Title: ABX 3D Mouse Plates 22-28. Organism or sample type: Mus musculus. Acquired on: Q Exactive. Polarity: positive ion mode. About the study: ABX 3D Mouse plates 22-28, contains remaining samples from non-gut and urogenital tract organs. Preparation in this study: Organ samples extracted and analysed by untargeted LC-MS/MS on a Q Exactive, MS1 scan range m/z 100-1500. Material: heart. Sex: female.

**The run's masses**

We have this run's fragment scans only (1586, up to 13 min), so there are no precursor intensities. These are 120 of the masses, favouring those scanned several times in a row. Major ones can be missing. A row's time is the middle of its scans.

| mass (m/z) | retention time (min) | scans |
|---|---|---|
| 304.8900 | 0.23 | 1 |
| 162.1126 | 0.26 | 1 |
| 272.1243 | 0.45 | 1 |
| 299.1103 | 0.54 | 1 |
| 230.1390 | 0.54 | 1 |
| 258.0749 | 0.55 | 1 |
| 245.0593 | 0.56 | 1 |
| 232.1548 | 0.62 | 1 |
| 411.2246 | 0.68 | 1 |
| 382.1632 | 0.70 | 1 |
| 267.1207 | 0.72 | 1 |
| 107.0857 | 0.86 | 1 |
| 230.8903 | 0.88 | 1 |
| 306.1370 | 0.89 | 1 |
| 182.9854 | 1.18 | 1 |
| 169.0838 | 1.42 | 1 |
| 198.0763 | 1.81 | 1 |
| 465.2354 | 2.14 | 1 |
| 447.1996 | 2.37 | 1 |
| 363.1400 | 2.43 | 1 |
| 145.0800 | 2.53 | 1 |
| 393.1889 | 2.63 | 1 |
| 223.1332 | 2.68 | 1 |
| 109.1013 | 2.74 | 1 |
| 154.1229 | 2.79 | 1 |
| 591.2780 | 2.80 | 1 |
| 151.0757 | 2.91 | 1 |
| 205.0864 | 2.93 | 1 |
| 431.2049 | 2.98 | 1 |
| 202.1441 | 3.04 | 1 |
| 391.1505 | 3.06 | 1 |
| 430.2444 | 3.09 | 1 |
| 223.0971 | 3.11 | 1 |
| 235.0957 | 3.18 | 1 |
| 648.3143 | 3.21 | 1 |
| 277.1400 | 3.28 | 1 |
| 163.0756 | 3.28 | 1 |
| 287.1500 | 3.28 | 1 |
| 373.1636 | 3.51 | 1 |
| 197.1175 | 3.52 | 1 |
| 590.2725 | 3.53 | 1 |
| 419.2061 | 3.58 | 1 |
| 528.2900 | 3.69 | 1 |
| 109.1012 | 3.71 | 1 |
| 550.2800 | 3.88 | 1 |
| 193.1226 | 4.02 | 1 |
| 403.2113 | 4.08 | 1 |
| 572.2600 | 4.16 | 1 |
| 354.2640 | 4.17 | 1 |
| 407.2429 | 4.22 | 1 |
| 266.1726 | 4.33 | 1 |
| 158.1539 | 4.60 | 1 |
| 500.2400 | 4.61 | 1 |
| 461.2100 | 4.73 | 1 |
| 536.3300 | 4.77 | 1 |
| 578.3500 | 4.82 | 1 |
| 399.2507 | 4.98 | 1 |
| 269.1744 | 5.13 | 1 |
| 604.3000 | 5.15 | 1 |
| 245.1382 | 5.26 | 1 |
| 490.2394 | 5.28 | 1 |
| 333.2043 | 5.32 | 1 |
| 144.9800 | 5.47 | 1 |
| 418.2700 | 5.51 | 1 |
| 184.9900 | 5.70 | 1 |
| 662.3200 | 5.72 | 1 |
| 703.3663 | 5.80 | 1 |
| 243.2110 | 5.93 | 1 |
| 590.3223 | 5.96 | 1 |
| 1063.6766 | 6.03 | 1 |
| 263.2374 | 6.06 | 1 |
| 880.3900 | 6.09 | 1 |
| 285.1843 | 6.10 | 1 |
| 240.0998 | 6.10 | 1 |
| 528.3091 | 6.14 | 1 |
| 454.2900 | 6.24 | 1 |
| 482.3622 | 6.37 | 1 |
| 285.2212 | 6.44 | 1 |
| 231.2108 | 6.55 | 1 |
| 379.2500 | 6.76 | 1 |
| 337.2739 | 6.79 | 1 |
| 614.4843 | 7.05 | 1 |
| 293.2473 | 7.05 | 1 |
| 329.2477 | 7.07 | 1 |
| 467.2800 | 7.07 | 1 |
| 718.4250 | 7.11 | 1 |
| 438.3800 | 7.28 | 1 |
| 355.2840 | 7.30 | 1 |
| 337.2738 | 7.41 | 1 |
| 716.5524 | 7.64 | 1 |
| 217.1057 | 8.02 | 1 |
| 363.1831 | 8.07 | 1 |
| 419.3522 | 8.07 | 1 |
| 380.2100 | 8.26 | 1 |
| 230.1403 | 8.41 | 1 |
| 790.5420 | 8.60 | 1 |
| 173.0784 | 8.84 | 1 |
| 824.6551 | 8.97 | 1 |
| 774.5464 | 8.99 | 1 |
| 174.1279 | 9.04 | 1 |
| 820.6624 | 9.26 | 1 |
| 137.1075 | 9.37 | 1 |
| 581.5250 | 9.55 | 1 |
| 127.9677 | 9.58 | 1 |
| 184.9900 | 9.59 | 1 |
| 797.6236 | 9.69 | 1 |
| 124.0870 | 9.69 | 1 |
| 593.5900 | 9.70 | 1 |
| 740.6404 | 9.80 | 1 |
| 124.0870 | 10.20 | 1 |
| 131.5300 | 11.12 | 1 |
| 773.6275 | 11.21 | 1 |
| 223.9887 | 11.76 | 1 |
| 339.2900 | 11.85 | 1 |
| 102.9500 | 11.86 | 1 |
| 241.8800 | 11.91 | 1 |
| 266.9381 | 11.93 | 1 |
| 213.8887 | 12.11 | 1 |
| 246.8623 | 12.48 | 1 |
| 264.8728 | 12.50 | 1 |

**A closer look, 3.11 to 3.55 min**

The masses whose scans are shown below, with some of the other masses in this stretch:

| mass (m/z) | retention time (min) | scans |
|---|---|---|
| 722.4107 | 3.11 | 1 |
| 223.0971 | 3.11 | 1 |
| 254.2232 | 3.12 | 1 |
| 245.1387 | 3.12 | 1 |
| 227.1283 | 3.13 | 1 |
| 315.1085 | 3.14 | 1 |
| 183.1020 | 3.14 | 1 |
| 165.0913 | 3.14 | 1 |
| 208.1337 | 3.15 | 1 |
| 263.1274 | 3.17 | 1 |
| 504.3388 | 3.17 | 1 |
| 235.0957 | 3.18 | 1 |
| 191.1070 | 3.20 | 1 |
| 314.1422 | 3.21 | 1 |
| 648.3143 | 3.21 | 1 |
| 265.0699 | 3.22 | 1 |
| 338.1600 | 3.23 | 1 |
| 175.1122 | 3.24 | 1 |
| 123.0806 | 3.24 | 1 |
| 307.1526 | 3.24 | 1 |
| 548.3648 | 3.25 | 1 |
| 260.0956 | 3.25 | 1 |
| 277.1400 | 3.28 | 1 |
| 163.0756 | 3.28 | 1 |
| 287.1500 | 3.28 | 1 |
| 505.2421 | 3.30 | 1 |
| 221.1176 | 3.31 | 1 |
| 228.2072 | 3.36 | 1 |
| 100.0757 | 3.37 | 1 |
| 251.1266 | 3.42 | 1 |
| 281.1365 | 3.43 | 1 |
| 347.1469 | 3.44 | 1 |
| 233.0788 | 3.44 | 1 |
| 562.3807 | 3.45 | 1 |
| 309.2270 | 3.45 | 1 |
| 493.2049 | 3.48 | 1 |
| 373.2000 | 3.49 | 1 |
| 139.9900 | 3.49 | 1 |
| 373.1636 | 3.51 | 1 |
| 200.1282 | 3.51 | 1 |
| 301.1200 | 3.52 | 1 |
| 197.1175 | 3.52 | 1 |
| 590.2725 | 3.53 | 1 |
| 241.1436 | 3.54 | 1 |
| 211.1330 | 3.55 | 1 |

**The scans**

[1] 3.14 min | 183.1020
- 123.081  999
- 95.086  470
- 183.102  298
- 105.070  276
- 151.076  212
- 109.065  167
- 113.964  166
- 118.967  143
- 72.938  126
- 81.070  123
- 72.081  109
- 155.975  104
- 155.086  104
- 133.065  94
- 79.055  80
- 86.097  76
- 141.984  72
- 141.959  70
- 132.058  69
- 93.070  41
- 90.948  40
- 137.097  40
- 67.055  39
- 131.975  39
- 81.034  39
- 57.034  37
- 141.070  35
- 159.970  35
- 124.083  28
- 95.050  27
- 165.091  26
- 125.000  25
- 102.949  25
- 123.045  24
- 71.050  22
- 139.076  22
The ion is C10H15O3+. Confidence 0.98.
Annotated peaks:
- 79.055 = C6H7+
- 81.070 = C6H9+
- 93.070 = C7H9+
- 95.086 = C7H11+
- 105.070 = C8H9+
- 109.065 = C7H9O+
- 123.081 = C8H11O+
- 133.065 = C9H9O+
- 151.076 = C9H11O2+
- 183.102 = C10H15O3+ precursor

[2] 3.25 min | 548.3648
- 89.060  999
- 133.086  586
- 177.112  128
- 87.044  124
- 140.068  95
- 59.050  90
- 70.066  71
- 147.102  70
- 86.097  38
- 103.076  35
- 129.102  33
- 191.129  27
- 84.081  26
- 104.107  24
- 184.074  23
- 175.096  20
Likely formula C24H50O12 ([M+NH4]+, ion C24H54NO12+). Confidence 0.91. Likely class: Organooxygen compounds.
Annotated peaks:
- 59.050 = C3H7O+
- 87.044 = C4H7O2+
- 89.060 = C4H9O2+
- 133.086 = C6H13O3+
- 147.102 = C7H15O3+
- 177.112 = C8H17O4+
Chance of each structure for C24H50O12 [M+NH4]+:
- CCOCCOCCOCCOCCOCCOCCOCCOCCOCCOCCOCCO (in silico) 0.13
- none of these 0.87

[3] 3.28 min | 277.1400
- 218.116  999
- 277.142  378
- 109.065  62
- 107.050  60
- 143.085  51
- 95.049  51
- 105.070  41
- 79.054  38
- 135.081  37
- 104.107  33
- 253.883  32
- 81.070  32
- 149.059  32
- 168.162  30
By mass alone: 109.065 C7H9O+, 107.050 C7H7O+, 95.049 C6H7O+. Formula: undetermined. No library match.

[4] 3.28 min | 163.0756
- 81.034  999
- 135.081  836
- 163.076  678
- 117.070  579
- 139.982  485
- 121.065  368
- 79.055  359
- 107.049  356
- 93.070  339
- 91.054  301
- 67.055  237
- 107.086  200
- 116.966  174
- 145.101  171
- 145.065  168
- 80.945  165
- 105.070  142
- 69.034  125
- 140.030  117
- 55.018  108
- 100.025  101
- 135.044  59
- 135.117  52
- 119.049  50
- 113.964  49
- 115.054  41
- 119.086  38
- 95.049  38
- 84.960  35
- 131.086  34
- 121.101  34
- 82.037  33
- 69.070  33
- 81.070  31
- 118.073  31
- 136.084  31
The ion is C10H11O2+. Confidence 1.00.
Annotated peaks:
- 55.018 = C3H3O+
- 67.055 = C5H7+
- 69.034 = C4H5O+
- 79.055 = C6H7+
- 81.034 = C5H5O+
- 91.054 = C7H7+
- 93.070 = C7H9+
- 105.070 = C8H9+
- 107.049 = C7H7O+
- 107.086 = C8H11+
- 115.054 = C9H7+
- 117.070 = C9H9+
- 119.049 = C8H7O+
- 121.065 = C8H9O+
- 135.044 = C8H7O2+
- 135.081 = C9H11O+
- 145.065 = C10H9O+
- 163.076 = C10H11O2+ precursor

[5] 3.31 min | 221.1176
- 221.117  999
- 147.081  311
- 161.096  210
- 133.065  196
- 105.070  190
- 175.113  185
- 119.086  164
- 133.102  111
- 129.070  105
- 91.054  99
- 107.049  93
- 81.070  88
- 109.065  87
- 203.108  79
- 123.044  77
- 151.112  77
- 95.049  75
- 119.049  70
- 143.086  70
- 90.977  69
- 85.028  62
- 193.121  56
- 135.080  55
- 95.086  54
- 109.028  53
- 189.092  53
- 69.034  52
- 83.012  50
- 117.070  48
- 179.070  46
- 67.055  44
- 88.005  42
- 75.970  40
The ion is C13H17O3+. Confidence 0.99.
Annotated peaks:
- 67.055 = C5H7+
- 69.034 = C4H5O+
- 81.070 = C6H9+
- 83.012 = C4H3O2+
- 85.028 = C4H5O2+
- 91.054 = C7H7+
- 95.049 = C6H7O+
- 95.086 = C7H11+
- 105.070 = C8H9+
- 107.049 = C7H7O+
- 109.028 = C6H5O2+
- 109.065 = C7H9O+
- 117.070 = C9H9+
- 119.049 = C8H7O+
- 119.086 = C9H11+
- 123.044 = C7H7O2+
- 129.070 = C10H9+
- 133.065 = C9H9O+
- 133.102 = C10H13+
- 135.080 = C9H11O+
- 143.086 = C11H11+
- 147.081 = C10H11O+
- 151.112 = C10H15O+
- 161.096 = C11H13O+
- 175.113 = C12H15O+
- 179.070 = C10H11O3+
- 189.092 = C12H13O2+
- 221.117 = C13H17O3+ precursor

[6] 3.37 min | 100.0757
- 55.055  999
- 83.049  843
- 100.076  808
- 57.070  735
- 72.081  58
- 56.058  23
The ion is C5H10NO+. Confidence 1.00.
Annotated peaks:
- 55.055 = C4H7+
- 57.070 = C4H9+
- 72.081 = C4H10N+
- 83.049 = C5H7O+
- 100.076 = C5H10NO+ precursor

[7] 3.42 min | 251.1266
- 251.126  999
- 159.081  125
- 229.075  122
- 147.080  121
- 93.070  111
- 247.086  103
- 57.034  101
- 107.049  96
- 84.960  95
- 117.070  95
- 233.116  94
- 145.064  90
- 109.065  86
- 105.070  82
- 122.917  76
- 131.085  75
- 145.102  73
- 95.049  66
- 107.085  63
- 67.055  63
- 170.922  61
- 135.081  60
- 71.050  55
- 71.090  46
Ion formula probably C12H20NaO4+. The call may need more than this one scan. Confidence 0.65.
Annotated peaks:
- 57.034 = C3H5O+
- 67.055 = C5H7+
- 71.050 = C4H7O+
- 93.070 = C7H9+
- 95.049 = C6H7O+
- 105.070 = C8H9+
- 107.049 = C7H7O+
- 107.085 = C8H11+
- 109.065 = C7H9O+
- 117.070 = C9H9+
- 131.085 = C10H11+
- 135.081 = C9H11O+
- 145.064 = C10H9O+
- 145.102 = C11H13+
- 147.080 = C10H11O+
- 159.081 = C11H11O+
- 233.116 = C12H18NaO3+
- 251.126 = C12H20NaO4+ precursor

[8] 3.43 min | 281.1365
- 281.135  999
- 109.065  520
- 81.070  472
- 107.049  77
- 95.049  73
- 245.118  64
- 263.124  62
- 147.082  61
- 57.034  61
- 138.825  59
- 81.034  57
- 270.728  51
Ion formula probably C13H22NaO5+. This ion alone may not settle the call. Confidence 0.66.
Annotated peaks:
- 57.034 = C3H5O+
- 81.034 = C5H5O+
- 81.070 = C6H9+
- 95.049 = C6H7O+
- 107.049 = C7H7O+
- 109.065 = C7H9O+
- 147.082 = C10H11O+
- 281.135 = C13H22NaO5+ precursor

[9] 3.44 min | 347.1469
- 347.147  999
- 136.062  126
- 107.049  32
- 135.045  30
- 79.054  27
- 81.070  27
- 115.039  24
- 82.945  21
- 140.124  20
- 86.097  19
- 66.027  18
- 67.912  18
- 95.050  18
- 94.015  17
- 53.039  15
By mass alone: 136.062 C5H6N5+, 115.039 C5H7O3+, 107.049 C7H7O+, 95.050 C6H7O+, 86.097 C5H12N+, 81.070 C6H9+, 79.054 C6H7+, 53.039 C4H5+. Candidate ion formulas, none certain: C15H19N6O4+ 0.14. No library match.

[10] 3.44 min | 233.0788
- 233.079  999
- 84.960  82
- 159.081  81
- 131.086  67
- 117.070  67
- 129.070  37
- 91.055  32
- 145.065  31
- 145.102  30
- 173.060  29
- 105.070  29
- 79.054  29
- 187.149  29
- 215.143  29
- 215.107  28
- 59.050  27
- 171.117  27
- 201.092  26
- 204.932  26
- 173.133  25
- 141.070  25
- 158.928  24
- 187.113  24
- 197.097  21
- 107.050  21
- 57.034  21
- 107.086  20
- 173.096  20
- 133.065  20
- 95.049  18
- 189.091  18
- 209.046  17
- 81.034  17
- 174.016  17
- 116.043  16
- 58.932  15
Ion formula probably C11H14NaO4+. Confidence 0.54.
Annotated peaks:
- 57.034 = C3H5O+
- 59.050 = C3H7O+
- 79.054 = C6H7+
- 81.034 = C5H5O+
- 91.055 = C7H7+
- 95.049 = C6H7O+
- 105.070 = C8H9+
- 107.050 = C7H7O+
- 107.086 = C8H11+
- 117.070 = C9H9+
- 129.070 = C10H9+
- 131.086 = C10H11+
- 133.065 = C9H9O+
- 141.070 = C11H9+
- 145.065 = C10H9O+
- 159.081 = C11H11O+
- 173.060 = C11H9O2+
- 233.079 = C11H14NaO4+ precursor

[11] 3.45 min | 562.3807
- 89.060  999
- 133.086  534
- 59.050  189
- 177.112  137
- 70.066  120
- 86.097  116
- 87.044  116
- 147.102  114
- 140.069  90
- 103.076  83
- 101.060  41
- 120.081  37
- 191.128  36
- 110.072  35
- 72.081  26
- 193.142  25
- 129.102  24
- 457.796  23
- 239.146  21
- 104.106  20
Likely formula C25H52O12 ([M+NH4]+, ion C25H56NO12+). Confidence 0.97.
Annotated peaks:
- 59.050 = C3H7O+
- 87.044 = C4H7O2+
- 89.060 = C4H9O2+
- 101.060 = C5H9O2+
- 103.076 = C5H11O2+
- 133.086 = C6H13O3+
- 147.102 = C7H15O3+
- 177.112 = C8H17O4+
Chance of each structure for C25H52O12 [M+NH4]+:
- CC(C)OCCOCCOCCOCCOCCOCCOCCOCCOCCOCCOCCO 0.06
- CCOCCOCCOCCOCCOCCOCCOCCOCCOCCOCCOCCOC 0.05
- CC(COCCOCCOCCOCCOCCO)OCC(C)OCC(C)OCCOCCOCCO (in silico) 0.04
- none of these 0.85

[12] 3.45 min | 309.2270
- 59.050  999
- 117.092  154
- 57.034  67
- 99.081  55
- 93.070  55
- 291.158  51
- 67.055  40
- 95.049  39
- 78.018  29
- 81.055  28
Likely formula C15H32O6 ([M+H]+, ion C15H33O6+). Confidence 0.98. Likely class: Organooxygen compounds.
Annotated peaks:
- 57.034 = C3H5O+
- 59.050 = C3H7O+
- 93.070 = C7H9+
- 99.081 = C6H11O+
- 117.092 = C6H13O2+
Chance of each structure for C15H32O6 [M+H]+:
- PPG (5), CC(O)COC(C)COC(C)COC(C)COC(C)CO 0.28
- CC(O)COCC(C)OC(C)COCC(C)OC(C)CO 0.08
- CC(O)COC(C)COCC(C)OCC(C)OCC(C)O 0.04
- OCCCOCCCOCCCOCCCOCCCO 0.03
- none of these 0.57

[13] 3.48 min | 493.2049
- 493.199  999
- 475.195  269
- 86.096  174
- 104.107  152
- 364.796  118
Ion formula probably C20H34N3O9S+. What was isolated is the M+1 isotope of that ion.

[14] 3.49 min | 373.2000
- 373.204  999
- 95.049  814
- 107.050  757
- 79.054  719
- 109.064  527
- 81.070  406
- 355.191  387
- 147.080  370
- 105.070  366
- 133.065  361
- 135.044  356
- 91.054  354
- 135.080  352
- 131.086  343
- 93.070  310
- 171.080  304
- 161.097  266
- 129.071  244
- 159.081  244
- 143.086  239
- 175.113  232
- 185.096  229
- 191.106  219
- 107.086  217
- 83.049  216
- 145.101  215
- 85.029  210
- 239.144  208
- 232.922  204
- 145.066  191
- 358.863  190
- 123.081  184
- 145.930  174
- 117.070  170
Ion formula probably C22H29O5+. Confidence 0.50.
Annotated peaks:
- 79.054 = C6H7+
- 81.070 = C6H9+
- 83.049 = C5H7O+
- 85.029 = C4H5O2+
- 91.054 = C7H7+
- 93.070 = C7H9+
- 95.049 = C6H7O+
- 105.070 = C8H9+
- 107.050 = C7H7O+
- 107.086 = C8H11+
- 109.064 = C7H9O+
- 117.070 = C9H9+
- 123.081 = C8H11O+
- 129.071 = C10H9+
- 131.086 = C10H11+
- 133.065 = C9H9O+
- 135.044 = C8H7O2+
- 135.080 = C9H11O+
- 143.086 = C11H11+
- 145.066 = C10H9O+
- 145.101 = C11H13+
- 147.080 = C10H11O+
- 159.081 = C11H11O+
- 161.097 = C11H13O+
- 171.080 = C12H11O+
- 175.113 = C12H15O+
- 185.096 = C13H13O+
- 191.106 = C12H15O2+
- 239.144 = C17H19O+
- 355.191 = C22H27O4+
- 373.204 = C22H29O5+ precursor

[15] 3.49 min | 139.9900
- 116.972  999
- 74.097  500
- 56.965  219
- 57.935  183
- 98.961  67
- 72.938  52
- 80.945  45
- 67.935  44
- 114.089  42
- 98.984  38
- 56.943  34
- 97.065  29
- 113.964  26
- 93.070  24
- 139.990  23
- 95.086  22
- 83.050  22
Likely inorganic or metal-containing ion. Confidence 0.80.

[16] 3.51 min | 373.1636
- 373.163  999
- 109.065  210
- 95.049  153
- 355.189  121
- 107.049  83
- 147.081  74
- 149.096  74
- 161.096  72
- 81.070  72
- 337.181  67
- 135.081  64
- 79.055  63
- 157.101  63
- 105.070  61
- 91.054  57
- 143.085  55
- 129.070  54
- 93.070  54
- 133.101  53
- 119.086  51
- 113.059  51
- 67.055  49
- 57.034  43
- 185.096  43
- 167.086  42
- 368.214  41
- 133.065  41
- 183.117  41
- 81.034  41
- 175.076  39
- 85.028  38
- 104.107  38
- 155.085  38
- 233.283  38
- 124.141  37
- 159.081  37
By mass alone: 157.101 C12H13+, 155.085 C12H11+, 149.096 C10H13O+, 143.085 C11H11+, 135.081 C9H11O+, 133.101 C10H13+, 129.070 C10H9+, 119.086 C9H11+, 109.065 C7H9O+, 107.049 C7H7O+, 105.070 C8H9+, 104.107 C5H14NO+, 95.049 C6H7O+, 93.070 C7H9+, 91.054 C7H7+, 85.028 C4H5O2+, 81.070 C6H9+, 81.034 C5H5O+, 79.055 C6H7+, 67.055 C5H7+, 57.034 C3H5O+. Formula: undetermined. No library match.

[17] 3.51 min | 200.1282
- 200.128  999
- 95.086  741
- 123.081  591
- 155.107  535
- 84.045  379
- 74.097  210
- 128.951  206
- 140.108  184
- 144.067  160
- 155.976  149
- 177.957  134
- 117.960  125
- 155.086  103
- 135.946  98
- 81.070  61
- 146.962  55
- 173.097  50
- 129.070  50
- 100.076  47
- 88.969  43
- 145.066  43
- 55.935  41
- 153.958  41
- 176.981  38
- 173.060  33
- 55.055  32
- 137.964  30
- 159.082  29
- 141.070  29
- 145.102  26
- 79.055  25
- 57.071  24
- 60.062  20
The ion is C10H18NO3+. Confidence 0.97.
Annotated peaks:
- 55.055 = C4H7+
- 74.097 = C4H12N+
- 81.070 = C6H9+
- 84.045 = C4H6NO+
- 95.086 = C7H11+
- 100.076 = C5H10NO+
- 123.081 = C8H11O+
- 129.070 = C10H9+
- 140.108 = C8H14NO+
- 144.067 = C6H10NO3+
- 155.107 = C9H15O2+
- 200.128 = C10H18NO3+ precursor

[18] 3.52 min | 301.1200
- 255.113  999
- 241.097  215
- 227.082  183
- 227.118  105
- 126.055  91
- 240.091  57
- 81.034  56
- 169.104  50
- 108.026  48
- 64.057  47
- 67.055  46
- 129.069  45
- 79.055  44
Likely formula C16H16N2O4 ([M+H]+, ion C16H17N2O4+). Confidence 0.80.
Annotated peaks:
- 67.055 = C5H7+
- 79.055 = C6H7+
- 81.034 = C5H5O+
- 126.055 = C6H8NO2+
- 227.082 = C13H11N2O2+
- 227.118 = C14H15N2O+
- 241.097 = C14H13N2O2+
- 255.113 = C15H15N2O2+
Chance of each structure for C16H16N2O4 [M+H]+:
- C=CC1=C(C)C(=CC2=C(C)C(=CCC(=O)O)C(=O)N2)NC1=O (in silico) 0.05
- C=CC1=C(C)C(=O)NC1=CC1=C(C)C(=CCC(=O)O)C(=O)N1 (in silico) 0.05
- none of these 0.90

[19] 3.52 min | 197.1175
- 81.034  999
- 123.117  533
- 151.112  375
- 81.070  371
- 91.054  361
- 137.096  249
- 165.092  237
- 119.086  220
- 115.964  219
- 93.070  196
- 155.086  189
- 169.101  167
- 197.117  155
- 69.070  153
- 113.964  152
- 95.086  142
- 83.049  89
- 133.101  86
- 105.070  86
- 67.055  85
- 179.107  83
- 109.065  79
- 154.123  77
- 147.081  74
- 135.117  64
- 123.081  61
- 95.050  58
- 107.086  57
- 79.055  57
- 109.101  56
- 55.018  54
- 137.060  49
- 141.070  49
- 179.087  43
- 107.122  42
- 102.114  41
Likely formula C11H16O3 ([M+H]+, ion C11H17O3+). Confidence 0.87.
Annotated peaks:
- 55.018 = C3H3O+
- 67.055 = C5H7+
- 69.070 = C5H9+
- 79.055 = C6H7+
- 81.034 = C5H5O+
- 81.070 = C6H9+
- 83.049 = C5H7O+
- 91.054 = C7H7+
- 93.070 = C7H9+
- 95.050 = C6H7O+
- 95.086 = C7H11+
- 105.070 = C8H9+
- 107.086 = C8H11+
- 109.065 = C7H9O+
- 109.101 = C8H13+
- 119.086 = C9H11+
- 123.081 = C8H11O+
- 123.117 = C9H15+
- 133.101 = C10H13+
- 135.117 = C10H15+
- 137.060 = C8H9O2+
- 137.096 = C9H13O+
- 147.081 = C10H11O+
- 151.112 = C10H15O+
- 165.092 = C10H13O2+
- 179.107 = C11H15O2+
- 197.117 = C11H17O3+ precursor
Chance of each structure for C11H16O3 [M+H]+:
- 7-(furan-2-yl)heptanoic acid, O=C(O)CCCCCCc1ccco1 (in silico) 0.15
- none of these 0.85

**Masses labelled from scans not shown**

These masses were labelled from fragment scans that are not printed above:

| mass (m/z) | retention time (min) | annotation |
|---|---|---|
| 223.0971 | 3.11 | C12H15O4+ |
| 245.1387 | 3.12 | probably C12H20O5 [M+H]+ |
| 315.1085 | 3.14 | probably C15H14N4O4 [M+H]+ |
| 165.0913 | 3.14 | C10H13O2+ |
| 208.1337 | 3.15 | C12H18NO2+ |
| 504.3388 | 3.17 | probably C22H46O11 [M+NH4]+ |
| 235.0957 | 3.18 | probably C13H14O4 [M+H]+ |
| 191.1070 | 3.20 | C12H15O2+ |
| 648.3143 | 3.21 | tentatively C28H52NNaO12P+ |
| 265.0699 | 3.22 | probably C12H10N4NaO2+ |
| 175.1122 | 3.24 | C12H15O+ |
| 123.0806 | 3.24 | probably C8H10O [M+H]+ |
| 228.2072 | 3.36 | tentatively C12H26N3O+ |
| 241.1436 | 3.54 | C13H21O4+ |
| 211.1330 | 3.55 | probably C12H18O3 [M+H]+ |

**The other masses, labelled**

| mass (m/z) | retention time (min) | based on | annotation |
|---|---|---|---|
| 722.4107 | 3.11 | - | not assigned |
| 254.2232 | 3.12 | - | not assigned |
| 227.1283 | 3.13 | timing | probably [M+H-H2O]+ of the molecule that gives 245.1387 (C12H20O5) |
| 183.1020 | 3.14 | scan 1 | C10H15O3+ |
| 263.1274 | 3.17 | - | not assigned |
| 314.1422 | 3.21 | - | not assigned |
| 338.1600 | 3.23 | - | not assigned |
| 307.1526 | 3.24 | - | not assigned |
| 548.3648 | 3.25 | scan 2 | probably C24H50O12 [M+NH4]+ |
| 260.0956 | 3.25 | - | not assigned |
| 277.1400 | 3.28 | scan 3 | not assigned |
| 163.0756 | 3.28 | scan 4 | C10H11O2+ |
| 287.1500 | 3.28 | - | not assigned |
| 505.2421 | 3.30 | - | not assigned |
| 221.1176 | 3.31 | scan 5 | C13H17O3+ |
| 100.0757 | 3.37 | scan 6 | C5H10NO+ |
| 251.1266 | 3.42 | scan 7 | tentatively C12H20NaO4+ |
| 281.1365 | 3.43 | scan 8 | tentatively C13H22NaO5+ |
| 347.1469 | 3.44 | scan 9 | not assigned |
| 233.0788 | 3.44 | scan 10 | tentatively C11H14NaO4+ |
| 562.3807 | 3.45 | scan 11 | probably C25H52O12 [M+NH4]+ |
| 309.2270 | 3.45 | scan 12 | probably C15H32O6 [M+H]+ |
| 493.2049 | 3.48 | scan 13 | perhaps an isotope peak of C20H34N3O9S+ |
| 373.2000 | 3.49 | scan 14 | tentatively C22H29O5+ |
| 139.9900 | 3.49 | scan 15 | probably an inorganic or metal-containing ion |
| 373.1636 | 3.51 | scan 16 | not assigned |
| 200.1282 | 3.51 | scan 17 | C10H18NO3+ |
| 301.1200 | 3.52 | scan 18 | probably C16H16N2O4 [M+H]+ |
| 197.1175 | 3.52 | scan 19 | probably C11H16O3 [M+H]+ |
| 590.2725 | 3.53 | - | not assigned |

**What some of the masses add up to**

- At 3.12 min, 2 masses probably come from one molecule, C12H20O5: 245.1387 [M+H]+ and 227.1283 [M+H-H2O]+.